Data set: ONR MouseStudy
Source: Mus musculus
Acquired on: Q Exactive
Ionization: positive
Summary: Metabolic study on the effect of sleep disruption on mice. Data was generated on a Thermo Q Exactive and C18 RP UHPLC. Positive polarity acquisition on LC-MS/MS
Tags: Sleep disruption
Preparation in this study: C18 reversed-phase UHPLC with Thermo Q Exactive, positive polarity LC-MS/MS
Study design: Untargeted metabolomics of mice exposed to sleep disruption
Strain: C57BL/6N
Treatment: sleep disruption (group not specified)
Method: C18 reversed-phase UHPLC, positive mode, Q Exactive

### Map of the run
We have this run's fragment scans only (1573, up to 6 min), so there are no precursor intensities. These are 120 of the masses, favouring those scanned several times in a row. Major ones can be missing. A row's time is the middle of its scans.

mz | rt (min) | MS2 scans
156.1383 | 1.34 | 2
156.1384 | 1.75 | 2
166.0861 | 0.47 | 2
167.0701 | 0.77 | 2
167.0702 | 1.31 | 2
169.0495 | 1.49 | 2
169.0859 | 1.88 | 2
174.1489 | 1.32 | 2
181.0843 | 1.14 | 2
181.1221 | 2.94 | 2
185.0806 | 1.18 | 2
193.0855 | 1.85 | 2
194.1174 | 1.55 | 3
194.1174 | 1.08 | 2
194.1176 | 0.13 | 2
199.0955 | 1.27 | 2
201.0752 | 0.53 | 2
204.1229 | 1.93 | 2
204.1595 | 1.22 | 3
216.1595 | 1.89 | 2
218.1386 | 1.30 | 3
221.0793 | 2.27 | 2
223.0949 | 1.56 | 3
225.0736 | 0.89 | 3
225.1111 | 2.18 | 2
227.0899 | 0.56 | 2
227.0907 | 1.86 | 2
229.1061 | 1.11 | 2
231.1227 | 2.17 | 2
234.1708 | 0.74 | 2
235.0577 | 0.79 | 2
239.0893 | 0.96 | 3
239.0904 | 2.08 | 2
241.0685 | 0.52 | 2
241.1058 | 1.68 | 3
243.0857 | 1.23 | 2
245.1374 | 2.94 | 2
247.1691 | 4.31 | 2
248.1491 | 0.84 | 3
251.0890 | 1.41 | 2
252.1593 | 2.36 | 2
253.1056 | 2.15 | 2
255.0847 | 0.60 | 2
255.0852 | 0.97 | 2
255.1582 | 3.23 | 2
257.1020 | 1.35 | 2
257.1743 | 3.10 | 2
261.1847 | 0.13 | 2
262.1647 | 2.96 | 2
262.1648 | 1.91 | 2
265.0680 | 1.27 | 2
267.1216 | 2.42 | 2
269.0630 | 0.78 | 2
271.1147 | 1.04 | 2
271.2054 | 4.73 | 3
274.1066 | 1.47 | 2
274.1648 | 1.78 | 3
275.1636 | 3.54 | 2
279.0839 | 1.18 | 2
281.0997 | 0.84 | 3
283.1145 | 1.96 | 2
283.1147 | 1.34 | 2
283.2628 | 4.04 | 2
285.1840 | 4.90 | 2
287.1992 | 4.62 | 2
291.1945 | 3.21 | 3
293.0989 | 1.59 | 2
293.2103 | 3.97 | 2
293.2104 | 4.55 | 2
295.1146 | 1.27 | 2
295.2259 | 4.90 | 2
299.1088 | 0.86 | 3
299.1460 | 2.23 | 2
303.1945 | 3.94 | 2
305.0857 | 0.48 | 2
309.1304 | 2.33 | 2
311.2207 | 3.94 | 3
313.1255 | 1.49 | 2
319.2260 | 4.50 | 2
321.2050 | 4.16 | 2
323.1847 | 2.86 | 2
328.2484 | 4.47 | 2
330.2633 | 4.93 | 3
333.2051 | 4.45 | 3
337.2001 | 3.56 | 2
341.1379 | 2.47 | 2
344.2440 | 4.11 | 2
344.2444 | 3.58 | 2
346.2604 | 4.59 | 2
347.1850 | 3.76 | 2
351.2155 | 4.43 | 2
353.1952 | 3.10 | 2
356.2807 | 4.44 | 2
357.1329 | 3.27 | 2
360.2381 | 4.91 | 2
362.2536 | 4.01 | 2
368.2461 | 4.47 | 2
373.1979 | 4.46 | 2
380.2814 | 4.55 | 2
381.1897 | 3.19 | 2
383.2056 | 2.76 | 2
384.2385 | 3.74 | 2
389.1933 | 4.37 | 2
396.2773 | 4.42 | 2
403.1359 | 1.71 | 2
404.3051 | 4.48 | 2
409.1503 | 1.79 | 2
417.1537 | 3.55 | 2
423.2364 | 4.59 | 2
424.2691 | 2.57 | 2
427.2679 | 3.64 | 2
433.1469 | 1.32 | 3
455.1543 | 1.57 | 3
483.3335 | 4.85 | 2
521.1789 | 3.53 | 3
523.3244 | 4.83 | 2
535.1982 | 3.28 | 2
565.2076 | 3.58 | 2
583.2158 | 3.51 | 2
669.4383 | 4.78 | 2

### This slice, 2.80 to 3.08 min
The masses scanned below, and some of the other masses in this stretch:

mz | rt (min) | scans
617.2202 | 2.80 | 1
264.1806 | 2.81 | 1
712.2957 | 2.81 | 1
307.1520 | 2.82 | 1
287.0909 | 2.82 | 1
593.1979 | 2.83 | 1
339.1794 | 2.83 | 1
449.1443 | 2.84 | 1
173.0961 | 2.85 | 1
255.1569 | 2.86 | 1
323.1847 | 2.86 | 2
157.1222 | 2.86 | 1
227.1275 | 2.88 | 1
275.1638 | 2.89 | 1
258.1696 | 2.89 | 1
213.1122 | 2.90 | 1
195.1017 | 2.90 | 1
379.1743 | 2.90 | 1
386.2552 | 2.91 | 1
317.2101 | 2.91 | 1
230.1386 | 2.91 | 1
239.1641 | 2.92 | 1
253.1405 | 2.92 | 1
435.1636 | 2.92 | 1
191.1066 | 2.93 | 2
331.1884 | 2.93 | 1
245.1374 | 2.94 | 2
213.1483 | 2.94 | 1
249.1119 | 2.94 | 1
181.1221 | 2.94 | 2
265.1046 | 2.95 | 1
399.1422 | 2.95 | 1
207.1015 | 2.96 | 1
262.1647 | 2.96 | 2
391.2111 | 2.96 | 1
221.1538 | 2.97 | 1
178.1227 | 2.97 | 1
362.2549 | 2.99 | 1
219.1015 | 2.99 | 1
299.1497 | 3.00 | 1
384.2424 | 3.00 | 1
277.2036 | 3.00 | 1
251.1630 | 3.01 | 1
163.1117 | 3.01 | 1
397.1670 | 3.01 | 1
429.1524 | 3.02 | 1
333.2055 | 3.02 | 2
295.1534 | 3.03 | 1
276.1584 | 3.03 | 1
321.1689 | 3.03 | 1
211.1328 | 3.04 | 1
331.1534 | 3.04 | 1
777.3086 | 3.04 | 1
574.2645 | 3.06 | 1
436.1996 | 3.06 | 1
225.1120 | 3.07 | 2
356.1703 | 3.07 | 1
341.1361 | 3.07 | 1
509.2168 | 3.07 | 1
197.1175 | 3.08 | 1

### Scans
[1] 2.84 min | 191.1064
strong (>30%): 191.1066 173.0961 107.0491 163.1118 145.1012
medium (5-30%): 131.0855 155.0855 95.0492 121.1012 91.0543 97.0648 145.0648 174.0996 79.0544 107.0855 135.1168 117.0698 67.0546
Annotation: The ion is C12H15O2+. (p = 1.00).
Peaks:
- m/z 67.0546 C5H7+ loss of C7H8O2
- m/z 79.0544 C6H7+ loss of C6H8O2
- m/z 91.0543 C7H7+ loss of C5H8O2
- m/z 95.0492 C6H7O+ loss of C6H8O
- m/z 97.0648 C6H9O+ loss of C6H6O
- m/z 107.0491 C7H7O+ loss of C5H8O
- m/z 107.0855 C8H11+ loss of C4H4O2
- m/z 117.0698 C9H9+ loss of C3H6O2
- m/z 131.0855 C10H11+ loss of C2H4O2
- m/z 135.1168 C10H15+ loss of C2O2
- m/z 145.0648 C10H9O+ loss of C2H6O
- m/z 145.1012 C11H13+ loss of CH2O2
- m/z 155.0855 C12H11+ loss of 2 H2O
- m/z 163.1118 C11H15O+ loss of CO
- m/z 173.0961 C12H13O+ loss of H2O
- m/z 191.1066 C12H15O2+ (precursor)

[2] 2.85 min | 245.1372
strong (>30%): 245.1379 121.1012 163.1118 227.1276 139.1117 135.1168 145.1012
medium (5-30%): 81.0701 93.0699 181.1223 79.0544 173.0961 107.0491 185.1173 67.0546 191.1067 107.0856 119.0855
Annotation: The ion is C12H21O5+. (p = 1.00).
Peaks:
- m/z 67.0546 C5H7+ loss of C7H14O5
- m/z 79.0544 C6H7+ loss of C6H14O5
- m/z 81.0701 C6H9+ loss of C6H12O5
- m/z 93.0699 C7H9+ loss of C5H12O5
- m/z 107.0491 C7H7O+
- m/z 107.0856 C8H11+ loss of C4H10O5
- m/z 119.0855 C9H11+
- m/z 135.1168 C10H15+ loss of C2H6O5
- m/z 139.1117 C9H15O+ loss of C3H6O4
- m/z 145.1012 C11H13+
- m/z 163.1118 C11H15O+
- m/z 173.0961 C12H13O+
- m/z 181.1223 C11H17O2+ loss of CH2O2 + H2O
- m/z 185.1173 C10H17O3+ loss of C2H4O2
- m/z 191.1067 C12H15O2+ loss of 3 H2O
- m/z 227.1276 C12H19O4+ loss of H2O
- m/z 245.1379 C12H21O5+ (precursor)

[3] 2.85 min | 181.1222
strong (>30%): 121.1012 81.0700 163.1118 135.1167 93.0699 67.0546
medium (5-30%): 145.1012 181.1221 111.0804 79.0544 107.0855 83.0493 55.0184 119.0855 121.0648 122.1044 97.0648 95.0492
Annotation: The ion is C11H17O2+. (p = 1.00).
Peaks:
- m/z 55.0184 C3H3O+ loss of C8H14O
- m/z 67.0546 C5H7+ loss of C6H10O2
- m/z 79.0544 C6H7+ loss of C5H10O2
- m/z 81.0700 C6H9+ loss of C5H8O2
- m/z 83.0493 C5H7O+ loss of C6H10O
- m/z 93.0699 C7H9+ loss of C4H8O2
- m/z 95.0492 C6H7O+ loss of C5H10O
- m/z 97.0648 C6H9O+ loss of C5H8O
- m/z 107.0855 C8H11+ loss of C3H6O2
- m/z 111.0804 C7H11O+ loss of C4H6O
- m/z 119.0855 C9H11+ loss of C2H6O2
- m/z 121.0648 C8H9O+ loss of C3H8O
- m/z 135.1167 C10H15+ loss of CH2O2
- m/z 145.1012 C11H13+ loss of 2 H2O
- m/z 163.1118 C11H15O+ loss of H2O
- m/z 181.1221 C11H17O2+ (precursor)

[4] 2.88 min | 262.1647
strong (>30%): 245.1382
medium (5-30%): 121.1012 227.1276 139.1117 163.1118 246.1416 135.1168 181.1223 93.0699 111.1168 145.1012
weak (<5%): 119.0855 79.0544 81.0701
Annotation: C12H24NO5+; most likely C12H20O5 as [M+NH4]+. No structure assigned. (p = 0.99).
Peaks:
- m/z 79.0544 C6H7+
- m/z 81.0701 C6H9+ loss of C6H15NO5
- m/z 93.0699 C7H9+
- m/z 111.1168 C8H15+ loss of C4H9NO5
- m/z 119.0855 C9H11+
- m/z 135.1168 C10H15+
- m/z 139.1117 C9H15O+ loss of C3H9NO4
- m/z 145.1012 C11H13+
- m/z 163.1118 C11H15O+
- m/z 181.1223 C11H17O2+
- m/z 227.1276 C12H19O4+ loss of H2O + NH3
- m/z 245.1382 C12H21O5+ loss of NH3

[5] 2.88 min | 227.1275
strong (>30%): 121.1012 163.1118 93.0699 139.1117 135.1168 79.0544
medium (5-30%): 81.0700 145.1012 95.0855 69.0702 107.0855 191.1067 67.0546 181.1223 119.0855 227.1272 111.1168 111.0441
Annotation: Elutes with scan 4, and the two masses fit one molecule, C12H20O5, as [M+NH4]+ there and [M+H-H2O]+ here. The ion is then C12H19O4+.
Peaks:
- m/z 67.0546 C5H7+ loss of C7H12O4
- m/z 69.0702 C5H9+ loss of C7H10O4
- m/z 79.0544 C6H7+ loss of C6H12O4
- m/z 81.0700 C6H9+ loss of C6H10O4
- m/z 93.0699 C7H9+ loss of C5H10O4
- m/z 95.0855 C7H11+ loss of C5H8O4
- m/z 107.0855 C8H11+ loss of C4H8O4
- m/z 111.0441 C6H7O2+ loss of C6H12O2
- m/z 119.0855 C9H11+ loss of C3H8O4
- m/z 135.1168 C10H15+ loss of C2H4O4
- m/z 145.1012 C11H13+
- m/z 163.1118 C11H15O+ loss of CH2O2 + H2O
- m/z 181.1223 C11H17O2+ loss of CH2O2
- m/z 191.1067 C12H15O2+ loss of 2 H2O
- m/z 227.1272 C12H19O4+ (precursor)

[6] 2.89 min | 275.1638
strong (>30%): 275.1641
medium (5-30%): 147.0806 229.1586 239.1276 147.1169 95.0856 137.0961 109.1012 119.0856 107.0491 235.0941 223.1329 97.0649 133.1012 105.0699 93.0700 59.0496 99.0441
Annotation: Tentatively Podocarpic acid, CC1(C(=O)O)CCCC2(C)c3cc(O)ccc3CCC12 (C17H22O3, [M+H]+). (p = 0.50).
Peaks:
- m/z 59.0496 C3H7O+
- m/z 93.0700 C7H9+ loss of C10H14O3
- m/z 95.0856 C7H11+ loss of C10H12O3
- m/z 97.0649 C6H9O+ loss of C11H14O2
- m/z 99.0441 C5H7O2+ loss of C12H16O
- m/z 105.0699 C8H9+ loss of C9H14O3
- m/z 107.0491 C7H7O+ loss of C10H16O2
- m/z 109.1012 C8H13+ loss of C9H10O3
- m/z 119.0856 C9H11+ loss of C8H12O3
- m/z 137.0961 C9H13O+ loss of C8H10O2
- m/z 147.0806 C10H11O+ loss of C7H12O2
- m/z 147.1169 C11H15+ loss of C6H8O3
- m/z 223.1329 C13H19O3+ loss of C4H4
- m/z 229.1586 C16H21O+ loss of CH2O2
- m/z 275.1641 C17H23O3+ (precursor)
Possible structures for C17H22O3 [M+H]+ (probability):
- Podocarpic acid, CC1(C(=O)O)CCCC2(C)c3cc(O)ccc3CCC12 (50%)
- 13-Hydroxy-8,11,13-podocarpatrien-18-oic acid, CC1(C(=O)O)CCCC2(C)c3ccc(O)cc3CCC12 (12%)
- CC12CCC(=O)C=C1CCC1C2=CCCC1(C)C(=O)O (6%)
- COc1ccc2c(c1)C1(C)CCCC(C)(C(=O)O)C1C2 (5%)
- something else (27%)

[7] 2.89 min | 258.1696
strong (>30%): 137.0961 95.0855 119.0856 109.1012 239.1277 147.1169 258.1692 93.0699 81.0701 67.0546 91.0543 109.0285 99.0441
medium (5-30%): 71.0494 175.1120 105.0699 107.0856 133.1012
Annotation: C13H24NO4+; most likely C13H20O4 as [M+NH4]+. No structure assigned. (p = 0.85).
Peaks:
- m/z 67.0546 C5H7+ loss of C8H17NO4
- m/z 71.0494 C4H7O+ loss of C9H17NO3
- m/z 81.0701 C6H9+ loss of C7H15NO4
- m/z 91.0543 C7H7+
- m/z 93.0699 C7H9+ loss of C6H15NO4
- m/z 95.0855 C7H11+ loss of C6H13NO4
- m/z 99.0441 C5H7O2+ loss of C8H17NO2
- m/z 105.0699 C8H9+
- m/z 107.0856 C8H11+ loss of C5H13NO4
- m/z 109.0285 C6H5O2+
- m/z 109.1012 C8H13+ loss of C5H11NO4
- m/z 119.0856 C9H11+
- m/z 137.0961 C9H13O+ loss of C4H11NO3
- m/z 147.1169 C11H15+
- m/z 175.1120 C12H15O+
- m/z 258.1692 C13H24NO4+ (precursor)

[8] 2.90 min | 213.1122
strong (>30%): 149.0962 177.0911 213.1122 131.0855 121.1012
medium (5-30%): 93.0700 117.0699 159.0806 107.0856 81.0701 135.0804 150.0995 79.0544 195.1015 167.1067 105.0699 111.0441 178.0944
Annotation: The ion is C11H17O4+. (p = 1.00).
Peaks:
- m/z 79.0544 C6H7+ loss of C5H10O4
- m/z 81.0701 C6H9+ loss of C5H8O4
- m/z 93.0700 C7H9+ loss of C4H8O4
- m/z 105.0699 C8H9+ loss of C3H8O4
- m/z 107.0856 C8H11+ loss of C3H6O4
- m/z 111.0441 C6H7O2+ loss of C5H10O2
- m/z 117.0699 C9H9+
- m/z 131.0855 C10H11+
- m/z 135.0804 C9H11O+ loss of C2H6O3
- m/z 149.0962 C10H13O+ loss of CH2O2 + H2O
- m/z 159.0806 C11H11O+ loss of 3 H2O
- m/z 167.1067 C10H15O2+ loss of CH2O2
- m/z 177.0911 C11H13O2+ loss of 2 H2O
- m/z 195.1015 C11H15O3+ loss of H2O
- m/z 213.1122 C11H17O4+ (precursor)

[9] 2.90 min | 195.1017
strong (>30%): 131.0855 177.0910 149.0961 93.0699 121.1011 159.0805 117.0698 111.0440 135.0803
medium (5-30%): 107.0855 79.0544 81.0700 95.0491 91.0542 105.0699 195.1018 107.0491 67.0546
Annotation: The ion is C11H15O3+. (p = 1.00).
Peaks:
- m/z 67.0546 C5H7+ loss of C6H8O3
- m/z 79.0544 C6H7+ loss of C5H8O3
- m/z 81.0700 C6H9+ loss of C5H6O3
- m/z 91.0542 C7H7+ loss of C4H8O3
- m/z 93.0699 C7H9+ loss of C4H6O3
- m/z 95.0491 C6H7O+ loss of C5H8O2
- m/z 105.0699 C8H9+ loss of C3H6O3
- m/z 107.0491 C7H7O+ loss of C4H8O2
- m/z 107.0855 C8H11+ loss of C3H4O3
- m/z 111.0440 C6H7O2+ loss of C5H8O
- m/z 117.0698 C9H9+ loss of C2H6O3
- m/z 131.0855 C10H11+ loss of CH2O2 + H2O
- m/z 135.0803 C9H11O+ loss of C2H4O2
- m/z 149.0961 C10H13O+ loss of CH2O2
- m/z 159.0805 C11H11O+ loss of 2 H2O
- m/z 177.0910 C11H13O2+ loss of H2O
- m/z 195.1018 C11H15O3+ (precursor)

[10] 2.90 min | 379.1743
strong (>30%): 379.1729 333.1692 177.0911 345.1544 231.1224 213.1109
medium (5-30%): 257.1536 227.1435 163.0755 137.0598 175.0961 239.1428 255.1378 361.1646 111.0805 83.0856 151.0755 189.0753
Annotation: C20H27O7+; most likely C20H26O7 as [M+H]+. No structure assigned. (p = 0.74).
Peaks:
- m/z 83.0856 C6H11+
- m/z 111.0805 C7H11O+
- m/z 137.0598 C8H9O2+
- m/z 151.0755 C9H11O2+
- m/z 163.0755 C10H11O2+
- m/z 175.0961 C8H15O4+
- m/z 177.0911 C11H13O2+
- m/z 189.0753 C8H13O5+ loss of C12H14O2
- m/z 213.1109 C11H17O4+ loss of C9H10O3
- m/z 227.1435 C16H19O+ loss of C4H8O6
- m/z 231.1224 C11H19O5+ loss of C9H8O2
- m/z 239.1428 C17H19O+ loss of C3H8O6
- m/z 255.1378 C17H19O2+ loss of C3H8O5
- m/z 257.1536 C17H21O2+ loss of C3H6O5
- m/z 333.1692 C19H25O5+ loss of CH2O2
- m/z 361.1646 C20H25O6+ loss of H2O
- m/z 379.1729 C20H27O7+ (precursor)

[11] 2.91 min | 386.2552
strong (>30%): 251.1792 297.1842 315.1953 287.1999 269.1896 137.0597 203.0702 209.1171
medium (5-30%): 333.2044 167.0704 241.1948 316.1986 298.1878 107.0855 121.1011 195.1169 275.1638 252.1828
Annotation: C20H36NO6+; most likely C20H32O6 as [M+NH4]+. No structure assigned. This scan alone may not settle the call. (p = 0.71).
Peaks:
- m/z 107.0855 C8H11+
- m/z 137.0597 C8H9O2+
- m/z 167.0704 C9H11O3+
- m/z 195.1169 C15H15+
- m/z 203.0702 C12H11O3+
- m/z 209.1171 C12H17O3+ loss of C8H19NO3
- m/z 241.1948 C18H25+
- m/z 251.1792 C19H23+
- m/z 269.1896 C19H25O+
- m/z 275.1638 C17H23O3+
- m/z 287.1999 C19H27O2+
- m/z 297.1842 C20H25O2+
- m/z 315.1953 C20H27O3+
- m/z 333.2044 C20H29O4+ loss of 2 H2O + NH3

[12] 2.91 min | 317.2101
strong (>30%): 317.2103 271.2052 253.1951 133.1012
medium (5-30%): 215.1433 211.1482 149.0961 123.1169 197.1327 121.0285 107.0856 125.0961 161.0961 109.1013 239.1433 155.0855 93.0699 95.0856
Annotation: The ion is C20H29O3+. (p = 1.00).
Peaks:
- m/z 93.0699 C7H9+
- m/z 95.0856 C7H11+
- m/z 107.0856 C8H11+
- m/z 109.1013 C8H13+
- m/z 121.0285 C7H5O2+ loss of C13H24O
- m/z 123.1169 C9H15+ loss of C11H14O3
- m/z 125.0961 C8H13O+ loss of C12H16O2
- m/z 149.0961 C10H13O+ loss of C10H16O2
- m/z 155.0855 C12H11+ loss of C8H18O3
- m/z 161.0961 C11H13O+ loss of C9H16O2
- m/z 197.1327 C15H17+ loss of C5H12O3
- m/z 211.1482 C16H19+ loss of C4H10O3
- m/z 215.1433 C15H19O+ loss of C5H10O2
- m/z 239.1433 C17H19O+
- m/z 253.1951 C19H25+ loss of CH2O2 + H2O
- m/z 271.2052 C19H27O+ loss of CH2O2
- m/z 317.2103 C20H29O3+ (precursor)

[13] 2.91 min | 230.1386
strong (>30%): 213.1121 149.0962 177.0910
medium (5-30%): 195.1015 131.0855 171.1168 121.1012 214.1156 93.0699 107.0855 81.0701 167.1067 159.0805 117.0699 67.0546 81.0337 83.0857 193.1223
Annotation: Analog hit: Isolactarorufin | CC1(C)CC2C(C1)C(C)(O)C13CC1(COC3=O)C2O | [M+NH4]+ | delta -54.0470 | -C4H6. Likely C11H16O4, observed as [M+NH4]+. The formula is firmer than the structure.
Peaks:
- m/z 67.0546 C5H7+ loss of C6H13NO4
- m/z 81.0337 C5H5O+ loss of C6H15NO3
- m/z 81.0701 C6H9+ loss of C5H11NO4
- m/z 93.0699 C7H9+ loss of C4H11NO4
- m/z 107.0855 C8H11+ loss of C3H9NO4
- m/z 117.0699 C9H9+
- m/z 131.0855 C10H11+
- m/z 149.0962 C10H13O+
- m/z 159.0805 C11H11O+
- m/z 167.1067 C10H15O2+ loss of CH5NO2
- m/z 177.0910 C11H13O2+ loss of 2 H2O + NH3
- m/z 195.1015 C11H15O3+ loss of H2O + NH3
- m/z 213.1121 C11H17O4+ loss of NH3

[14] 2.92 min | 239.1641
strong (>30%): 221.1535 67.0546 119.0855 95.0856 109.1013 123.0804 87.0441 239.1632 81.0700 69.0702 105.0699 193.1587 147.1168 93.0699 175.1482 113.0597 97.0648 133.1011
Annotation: The ion is C14H23O3+. (p = 1.00).
Peaks:
- m/z 67.0546 C5H7+ loss of C9H16O3
- m/z 69.0702 C5H9+ loss of C9H14O3
- m/z 81.0700 C6H9+ loss of C8H14O3
- m/z 87.0441 C4H7O2+ loss of C10H16O
- m/z 93.0699 C7H9+ loss of C7H14O3
- m/z 95.0856 C7H11+ loss of C7H12O3
- m/z 97.0648 C6H9O+ loss of C8H14O2
- m/z 105.0699 C8H9+ loss of C6H14O3
- m/z 109.1013 C8H13+ loss of C6H10O3
- m/z 113.0597 C6H9O2+ loss of C8H14O
- m/z 119.0855 C9H11+ loss of C5H12O3
- m/z 123.0804 C8H11O+ loss of C6H12O2
- m/z 147.1168 C11H15+ loss of C3H8O3
- m/z 175.1482 C13H19+ loss of CH2O2 + H2O
- m/z 193.1587 C13H21O+ loss of CH2O2
- m/z 221.1535 C14H21O2+ loss of H2O
- m/z 239.1632 C14H23O3+ (precursor)

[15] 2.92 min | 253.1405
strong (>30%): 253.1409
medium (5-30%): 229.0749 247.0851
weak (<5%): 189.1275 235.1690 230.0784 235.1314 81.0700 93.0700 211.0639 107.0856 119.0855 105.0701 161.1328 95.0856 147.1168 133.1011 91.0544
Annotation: Tentative composition C12H22NaO4+. This spectrum alone may not be enough to confirm it.

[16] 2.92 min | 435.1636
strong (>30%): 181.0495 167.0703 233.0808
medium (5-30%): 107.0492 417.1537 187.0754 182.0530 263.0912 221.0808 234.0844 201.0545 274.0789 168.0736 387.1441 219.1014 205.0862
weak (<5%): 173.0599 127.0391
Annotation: C22H27O9+; most likely C22H26O9 as [M+H]+. No structure assigned. (p = 0.98).
Peaks:
- m/z 107.0492 C7H7O+
- m/z 127.0391 C6H7O3+
- m/z 167.0703 C9H11O3+
- m/z 173.0599 C11H9O2+
- m/z 181.0495 C9H9O4+
- m/z 187.0754 C12H11O2+
- m/z 201.0545 C12H9O3+
- m/z 205.0862 C12H13O3+
- m/z 219.1014 C13H15O3+
- m/z 221.0808 C12H13O4+
- m/z 233.0808 C13H13O4+
- m/z 263.0912 C14H15O5+ loss of C8H12O4
- m/z 387.1441 C21H23O7+ loss of CH4O2
- m/z 417.1537 C22H25O8+ loss of H2O
Possible structures for C22H26O9 [M+H]+ (probability):
- Ciwujiatone, COc1cc(C(=O)C2COC(c3cc(OC)c(O)c(OC)c3)C2CO)cc(OC)c1O (45%)
- COc1cc(C2OCC3C2COC3(O)c2cc(OC)c(O)c(OC)c2)cc(OC)c1O (in silico) (3%)
- something else (52%)

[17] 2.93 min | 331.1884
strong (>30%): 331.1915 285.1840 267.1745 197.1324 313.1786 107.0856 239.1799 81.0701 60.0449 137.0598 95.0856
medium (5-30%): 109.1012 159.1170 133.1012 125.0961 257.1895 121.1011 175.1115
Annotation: The ion is C20H27O4+. (p = 1.00).
Peaks:
- m/z 81.0701 C6H9+
- m/z 95.0856 C7H11+
- m/z 107.0856 C8H11+
- m/z 109.1012 C8H13+
- m/z 125.0961 C8H13O+
- m/z 137.0598 C8H9O2+ loss of C12H18O2
- m/z 159.1170 C12H15+ loss of C8H12O4
- m/z 175.1115 C12H15O+ loss of C8H12O3
- m/z 197.1324 C15H17+ loss of C5H10O4
- m/z 239.1799 C18H23+ loss of C2H4O4
- m/z 257.1895 C18H25O+ loss of C2H2O3
- m/z 267.1745 C19H23O+ loss of CH2O2 + H2O
- m/z 285.1840 C19H25O2+ loss of CH2O2
- m/z 313.1786 C20H25O3+ loss of H2O
- m/z 331.1915 C20H27O4+ (precursor)

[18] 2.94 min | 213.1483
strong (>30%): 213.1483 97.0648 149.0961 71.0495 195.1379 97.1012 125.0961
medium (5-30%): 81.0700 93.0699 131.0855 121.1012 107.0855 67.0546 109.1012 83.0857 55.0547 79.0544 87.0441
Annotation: The ion is C12H21O3+. (p = 1.00).
Peaks:
- m/z 55.0547 C4H7+ loss of C8H14O3
- m/z 67.0546 C5H7+ loss of C7H14O3
- m/z 71.0495 C4H7O+ loss of C8H14O2
- m/z 79.0544 C6H7+ loss of C6H14O3
- m/z 81.0700 C6H9+ loss of C6H12O3
- m/z 83.0857 C6H11+ loss of C6H10O3
- m/z 87.0441 C4H7O2+ loss of C8H14O
- m/z 93.0699 C7H9+ loss of C5H12O3
- m/z 97.0648 C6H9O+ loss of C6H12O2
- m/z 97.1012 C7H13+ loss of C5H8O3
- m/z 107.0855 C8H11+ loss of C4H10O3
- m/z 109.1012 C8H13+ loss of C4H8O3
- m/z 125.0961 C8H13O+ loss of C4H8O2
- m/z 131.0855 C10H11+
- m/z 149.0961 C10H13O+
- m/z 195.1379 C12H19O2+ loss of H2O
- m/z 213.1483 C12H21O3+ (precursor)

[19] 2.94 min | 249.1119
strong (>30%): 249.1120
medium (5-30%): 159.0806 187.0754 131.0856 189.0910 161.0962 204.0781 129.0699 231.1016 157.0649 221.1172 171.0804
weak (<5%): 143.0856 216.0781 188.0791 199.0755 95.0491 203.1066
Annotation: The ion is C14H17O4+. (p = 1.00).
Peaks:
- m/z 95.0491 C6H7O+ loss of C8H10O3
- m/z 129.0699 C10H9+ loss of C4H8O4
- m/z 131.0856 C10H11+ loss of C4H6O4
- m/z 143.0856 C11H11+ loss of C3H6O4
- m/z 157.0649 C11H9O+ loss of C3H8O3
- m/z 159.0806 C11H11O+ loss of C3H6O3
- m/z 161.0962 C11H13O+ loss of C3H4O3
- m/z 171.0804 C12H11O+ loss of C2H6O3
- m/z 187.0754 C12H11O2+ loss of C2H6O2
- m/z 189.0910 C12H13O2+ loss of C2H4O2
- m/z 199.0755 C13H11O2+
- m/z 203.1066 C13H15O2+ loss of CH2O2
- m/z 221.1172 C13H17O3+ loss of CO
- m/z 231.1016 C14H15O3+ loss of H2O
- m/z 249.1120 C14H17O4+ (precursor)

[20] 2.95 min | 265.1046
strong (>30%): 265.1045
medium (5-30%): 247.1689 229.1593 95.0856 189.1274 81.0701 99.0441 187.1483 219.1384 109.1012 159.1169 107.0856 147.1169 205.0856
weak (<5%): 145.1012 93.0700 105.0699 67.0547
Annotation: Low-mass fragments fit 109.1012 C8H13+, 107.0856 C8H11+, 105.0699 C8H9+, 95.0856 C7H11+, 93.0700 C7H9+, 81.0701 C6H9+, 67.0547 C5H7+. Formula: undetermined. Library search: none.

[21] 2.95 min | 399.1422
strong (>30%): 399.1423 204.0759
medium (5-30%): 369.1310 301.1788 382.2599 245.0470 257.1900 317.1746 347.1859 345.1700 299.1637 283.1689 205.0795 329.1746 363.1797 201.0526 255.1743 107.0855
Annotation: Tentative composition C20H24NaO7+. (p = 0.69).
Peaks:
- m/z 107.0855 C8H11+
- m/z 201.0526 C10H10NaO3+ loss of C10H14O4
- m/z 369.1310 C19H22NaO6+ loss of CH2O
- m/z 399.1423 C20H24NaO7+ (precursor)
Possible structures for C20H24O7 [M+Na]+ (probability):
- Tripdiolide, CC(C)C12OC1C1OC13C1(C)CC(O)C4=C(COC4=O)C1CC1OC13C2O (11%)
- something else (89%)

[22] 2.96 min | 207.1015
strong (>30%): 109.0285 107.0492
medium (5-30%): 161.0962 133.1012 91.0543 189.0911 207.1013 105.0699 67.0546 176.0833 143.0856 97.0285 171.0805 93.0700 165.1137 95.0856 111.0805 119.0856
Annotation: The ion is C12H15O3+. (p = 1.00).
Peaks:
- m/z 67.0546 C5H7+ loss of C7H8O3
- m/z 91.0543 C7H7+ loss of C5H8O3
- m/z 93.0700 C7H9+ loss of C5H6O3
- m/z 95.0856 C7H11+ loss of C5H4O3
- m/z 97.0285 C5H5O2+ loss of C7H10O
- m/z 105.0699 C8H9+ loss of C4H6O3
- m/z 107.0492 C7H7O+ loss of C5H8O2
- m/z 109.0285 C6H5O2+ loss of C6H10O
- m/z 111.0805 C7H11O+ loss of C5H4O2
- m/z 119.0856 C9H11+ loss of C3H4O3
- m/z 143.0856 C11H11+ loss of CH2O2 + H2O
- m/z 161.0962 C11H13O+ loss of CH2O2
- m/z 171.0805 C12H11O+ loss of 2 H2O
- m/z 189.0911 C12H13O2+ loss of H2O
- m/z 207.1013 C12H15O3+ (precursor)

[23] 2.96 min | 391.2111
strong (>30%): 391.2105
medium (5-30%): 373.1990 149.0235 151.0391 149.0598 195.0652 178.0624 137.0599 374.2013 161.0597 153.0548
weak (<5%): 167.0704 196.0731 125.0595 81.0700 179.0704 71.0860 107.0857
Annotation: Comes out with scan 11, and the two masses fit one molecule, C20H32O6, as [M+NH4]+ there and [M+Na]+ here. That would make the ion C20H32NaO6+.
Peaks:
- m/z 71.0860 C5H11+
- m/z 81.0700 C6H9+
- m/z 107.0857 C8H11+
- m/z 125.0595 C7H9O2+
- m/z 137.0599 C8H9O2+
- m/z 149.0235 C8H5O3+
- m/z 149.0598 C9H9O2+
- m/z 151.0391 C8H7O3+
- m/z 153.0548 C8H9O3+
- m/z 161.0597 C10H9O2+
- m/z 167.0704 C9H11O3+
- m/z 179.0704 C10H11O3+
- m/z 195.0652 C10H11O4+ loss of C10H21NaO2
- m/z 373.1990 C20H30NaO5+ loss of H2O
- m/z 391.2105 C20H32NaO6+ (precursor)

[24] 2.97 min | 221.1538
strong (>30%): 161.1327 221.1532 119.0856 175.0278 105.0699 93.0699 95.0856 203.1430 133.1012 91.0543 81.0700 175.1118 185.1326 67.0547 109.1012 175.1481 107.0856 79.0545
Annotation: The ion is C14H21O2+. (p = 1.00).
Peaks:
- m/z 67.0547 C5H7+ loss of C9H14O2
- m/z 79.0545 C6H7+ loss of C8H14O2
- m/z 81.0700 C6H9+ loss of C8H12O2
- m/z 91.0543 C7H7+ loss of C7H14O2
- m/z 93.0699 C7H9+ loss of C7H12O2
- m/z 95.0856 C7H11+ loss of C7H10O2
- m/z 105.0699 C8H9+ loss of C6H12O2
- m/z 107.0856 C8H11+ loss of C6H10O2
- m/z 109.1012 C8H13+ loss of C6H8O2
- m/z 119.0856 C9H11+ loss of C5H10O2
- m/z 161.1327 C12H17+ loss of C2H4O2
- m/z 175.1118 C12H15O+ loss of C2H6O
- m/z 175.1481 C13H19+ loss of CH2O2
- m/z 185.1326 C14H17+ loss of 2 H2O
- m/z 203.1430 C14H19O+ loss of H2O
- m/z 221.1532 C14H21O2+ (precursor)

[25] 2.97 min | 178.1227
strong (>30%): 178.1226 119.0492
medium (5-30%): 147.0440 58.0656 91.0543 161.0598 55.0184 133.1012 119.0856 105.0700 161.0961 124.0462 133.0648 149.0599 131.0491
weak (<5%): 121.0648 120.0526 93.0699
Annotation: The ion is C11H16NO+. (p = 1.00).
Peaks:
- m/z 55.0184 C3H3O+ loss of C8H13N
- m/z 58.0656 C3H8N+ loss of C8H8O
- m/z 91.0543 C7H7+ loss of C4H9NO
- m/z 93.0699 C7H9+ loss of C4H7NO
- m/z 105.0700 C8H9+ loss of C3H7NO
- m/z 119.0492 C8H7O+ loss of C3H9N
- m/z 119.0856 C9H11+ loss of C2H5NO
- m/z 121.0648 C8H9O+ loss of C3H7N
- m/z 133.0648 C9H9O+ loss of C2H7N
- m/z 161.0961 C11H13O+ loss of NH3
- m/z 178.1226 C11H16NO+ (precursor)
Possible structures for C11H16NO [M]+ (probability):
- (2-formylphenyl)methyl-trimethylazanium, C[N+](C)(C)Cc1ccccc1C=O (16%)
- trimethyl(phenacyl)azanium, C[N+](C)(C)CC(=O)c1ccccc1 (9%)
- (3-formylphenyl)methyl-trimethylazanium, C[N+](C)(C)Cc1cccc(C=O)c1 (6%)
- something else (69%)

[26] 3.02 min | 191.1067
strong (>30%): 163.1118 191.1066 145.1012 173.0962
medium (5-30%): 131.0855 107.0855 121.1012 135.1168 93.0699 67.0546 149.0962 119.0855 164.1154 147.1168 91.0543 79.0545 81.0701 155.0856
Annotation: The ion is C12H15O2+. Possibly formed in the source. (p = 1.00).
Peaks:
- m/z 67.0546 C5H7+ loss of C7H8O2
- m/z 79.0545 C6H7+ loss of C6H8O2
- m/z 81.0701 C6H9+ loss of C6H6O2
- m/z 91.0543 C7H7+ loss of C5H8O2
- m/z 93.0699 C7H9+ loss of C5H6O2
- m/z 107.0855 C8H11+ loss of C4H4O2
- m/z 119.0855 C9H11+ loss of C3H4O2
- m/z 131.0855 C10H11+ loss of C2H4O2
- m/z 135.1168 C10H15+ loss of C2O2
- m/z 145.1012 C11H13+ loss of CH2O2
- m/z 147.1168 C11H15+ loss of CO2
- m/z 149.0962 C10H13O+ loss of C2H2O
- m/z 155.0856 C12H11+ loss of 2 H2O
- m/z 163.1118 C11H15O+ loss of CO
- m/z 173.0962 C12H13O+ loss of H2O
- m/z 191.1066 C12H15O2+ (precursor)

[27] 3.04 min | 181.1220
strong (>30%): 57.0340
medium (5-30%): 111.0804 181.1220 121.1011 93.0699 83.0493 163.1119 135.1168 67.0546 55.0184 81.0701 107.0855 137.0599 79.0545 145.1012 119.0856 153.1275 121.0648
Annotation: The ion is C11H17O2+. (p = 1.00).
Peaks:
- m/z 55.0184 C3H3O+ loss of C8H14O
- m/z 57.0340 C3H5O+ loss of C8H12O
- m/z 67.0546 C5H7+ loss of C6H10O2
- m/z 79.0545 C6H7+ loss of C5H10O2
- m/z 81.0701 C6H9+ loss of C5H8O2
- m/z 83.0493 C5H7O+ loss of C6H10O
- m/z 93.0699 C7H9+ loss of C4H8O2
- m/z 107.0855 C8H11+ loss of C3H6O2
- m/z 111.0804 C7H11O+ loss of C4H6O
- m/z 119.0856 C9H11+ loss of C2H6O2
- m/z 121.0648 C8H9O+ loss of C3H8O
- m/z 135.1168 C10H15+ loss of CH2O2
- m/z 137.0599 C8H9O2+ loss of C3H8
- m/z 145.1012 C11H13+ loss of 2 H2O
- m/z 153.1275 C10H17O+ loss of CO
- m/z 163.1119 C11H15O+ loss of H2O
- m/z 181.1220 C11H17O2+ (precursor)

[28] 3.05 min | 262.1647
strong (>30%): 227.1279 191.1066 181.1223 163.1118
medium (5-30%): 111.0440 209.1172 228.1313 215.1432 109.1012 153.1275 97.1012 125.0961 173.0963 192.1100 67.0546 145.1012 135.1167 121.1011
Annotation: C12H24NO5+; most likely C12H20O5 as [M+NH4]+. No structure assigned. (p = 0.98).
Peaks:
- m/z 67.0546 C5H7+ loss of C7H17NO5
- m/z 97.1012 C7H13+ loss of C5H11NO5
- m/z 109.1012 C8H13+ loss of C4H11NO5
- m/z 111.0440 C6H7O2+
- m/z 125.0961 C8H13O+ loss of C4H11NO4
- m/z 135.1167 C10H15+
- m/z 145.1012 C11H13+
- m/z 153.1275 C10H17O+ loss of C2H7NO4
- m/z 163.1118 C11H15O+
- m/z 173.0963 C12H13O+
- m/z 181.1223 C11H17O2+
- m/z 191.1066 C12H15O2+
- m/z 209.1172 C12H17O3+ loss of 2 H2O + NH3
- m/z 227.1279 C12H19O4+ loss of H2O + NH3

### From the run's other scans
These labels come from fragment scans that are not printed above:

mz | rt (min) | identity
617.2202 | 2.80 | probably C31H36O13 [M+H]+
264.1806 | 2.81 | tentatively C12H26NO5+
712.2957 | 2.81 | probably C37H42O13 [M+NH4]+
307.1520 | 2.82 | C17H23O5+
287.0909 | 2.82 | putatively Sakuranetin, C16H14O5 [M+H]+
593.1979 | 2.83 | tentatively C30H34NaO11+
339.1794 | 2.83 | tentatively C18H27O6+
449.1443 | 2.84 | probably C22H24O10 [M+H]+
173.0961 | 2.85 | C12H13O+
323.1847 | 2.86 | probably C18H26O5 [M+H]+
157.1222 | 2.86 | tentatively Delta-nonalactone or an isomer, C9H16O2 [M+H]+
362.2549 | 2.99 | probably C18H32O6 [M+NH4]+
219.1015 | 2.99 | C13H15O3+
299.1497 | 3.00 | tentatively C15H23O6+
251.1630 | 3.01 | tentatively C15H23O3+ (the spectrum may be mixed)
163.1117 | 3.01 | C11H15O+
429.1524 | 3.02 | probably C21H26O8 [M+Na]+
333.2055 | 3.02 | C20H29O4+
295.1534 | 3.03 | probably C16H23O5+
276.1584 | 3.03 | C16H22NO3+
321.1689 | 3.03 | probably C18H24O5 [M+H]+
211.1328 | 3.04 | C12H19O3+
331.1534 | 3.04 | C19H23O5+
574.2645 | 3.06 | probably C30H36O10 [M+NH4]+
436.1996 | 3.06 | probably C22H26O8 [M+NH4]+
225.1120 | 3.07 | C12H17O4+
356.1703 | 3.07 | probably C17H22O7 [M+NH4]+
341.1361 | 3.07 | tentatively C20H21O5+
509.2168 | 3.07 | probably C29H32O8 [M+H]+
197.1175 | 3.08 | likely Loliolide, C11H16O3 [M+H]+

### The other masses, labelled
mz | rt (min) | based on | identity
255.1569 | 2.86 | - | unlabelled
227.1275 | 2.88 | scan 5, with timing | probably [M+H-H2O]+ of the molecule that gives 262.1647 (C12H20O5)
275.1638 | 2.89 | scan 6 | tentatively Podocarpic acid, C17H22O3 [M+H]+
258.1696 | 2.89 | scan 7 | probably C13H20O4 [M+NH4]+
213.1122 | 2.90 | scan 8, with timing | probably [M+H]+ of the molecule that gives 230.1386 (C11H16O4)
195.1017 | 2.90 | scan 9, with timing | probably [M+H-H2O]+ of the molecule that gives 230.1386 (C11H16O4)
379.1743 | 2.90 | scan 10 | probably C20H26O7 [M+H]+
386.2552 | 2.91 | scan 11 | probably C20H32O6 [M+NH4]+
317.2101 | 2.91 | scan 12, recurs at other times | C20H29O3+ (perhaps background, or a peak's tail)
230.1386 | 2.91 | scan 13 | probably C11H16O4 [M+NH4]+
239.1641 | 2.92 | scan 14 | C14H23O3+
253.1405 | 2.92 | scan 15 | tentatively C12H22NaO4+
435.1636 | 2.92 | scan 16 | probably C22H26O9 [M+H]+
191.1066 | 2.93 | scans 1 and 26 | C12H15O2+
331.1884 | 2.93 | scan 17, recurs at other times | C20H27O4+ (perhaps background, or a peak's tail)
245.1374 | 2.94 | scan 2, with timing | probably [M+H]+ of the molecule that gives 262.1647 (C12H20O5)
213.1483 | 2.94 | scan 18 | C12H21O3+
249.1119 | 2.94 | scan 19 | C14H17O4+
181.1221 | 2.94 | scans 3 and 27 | C11H17O2+
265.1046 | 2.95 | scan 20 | unlabelled
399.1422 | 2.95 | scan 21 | tentatively C20H24NaO7+
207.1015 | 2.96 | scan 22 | C12H15O3+
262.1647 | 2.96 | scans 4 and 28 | probably C12H20O5 [M+NH4]+
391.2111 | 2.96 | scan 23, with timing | probably [M+Na]+ of the molecule that gives 386.2552 (C20H32O6)
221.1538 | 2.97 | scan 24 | C14H21O2+
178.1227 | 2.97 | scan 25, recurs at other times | C11H16NO+ (perhaps background, or a peak's tail)
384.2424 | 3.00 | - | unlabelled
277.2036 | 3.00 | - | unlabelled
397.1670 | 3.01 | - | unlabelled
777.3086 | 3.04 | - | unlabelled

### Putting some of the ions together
- At 2.91 min, 2 masses probably come from one molecule, C20H32O6: 386.2552 [M+NH4]+ and 391.2111 [M+Na]+.
- At 2.91 min, 3 masses probably come from one molecule, C11H16O4: 230.1386 [M+NH4]+, 213.1122 [M+H]+ and 195.1017 [M+H-H2O]+.
- At 2.96 min, 3 masses probably come from one molecule, C12H20O5: 262.1647 [M+NH4]+, 245.1374 [M+H]+ and 227.1275 [M+H-H2O]+.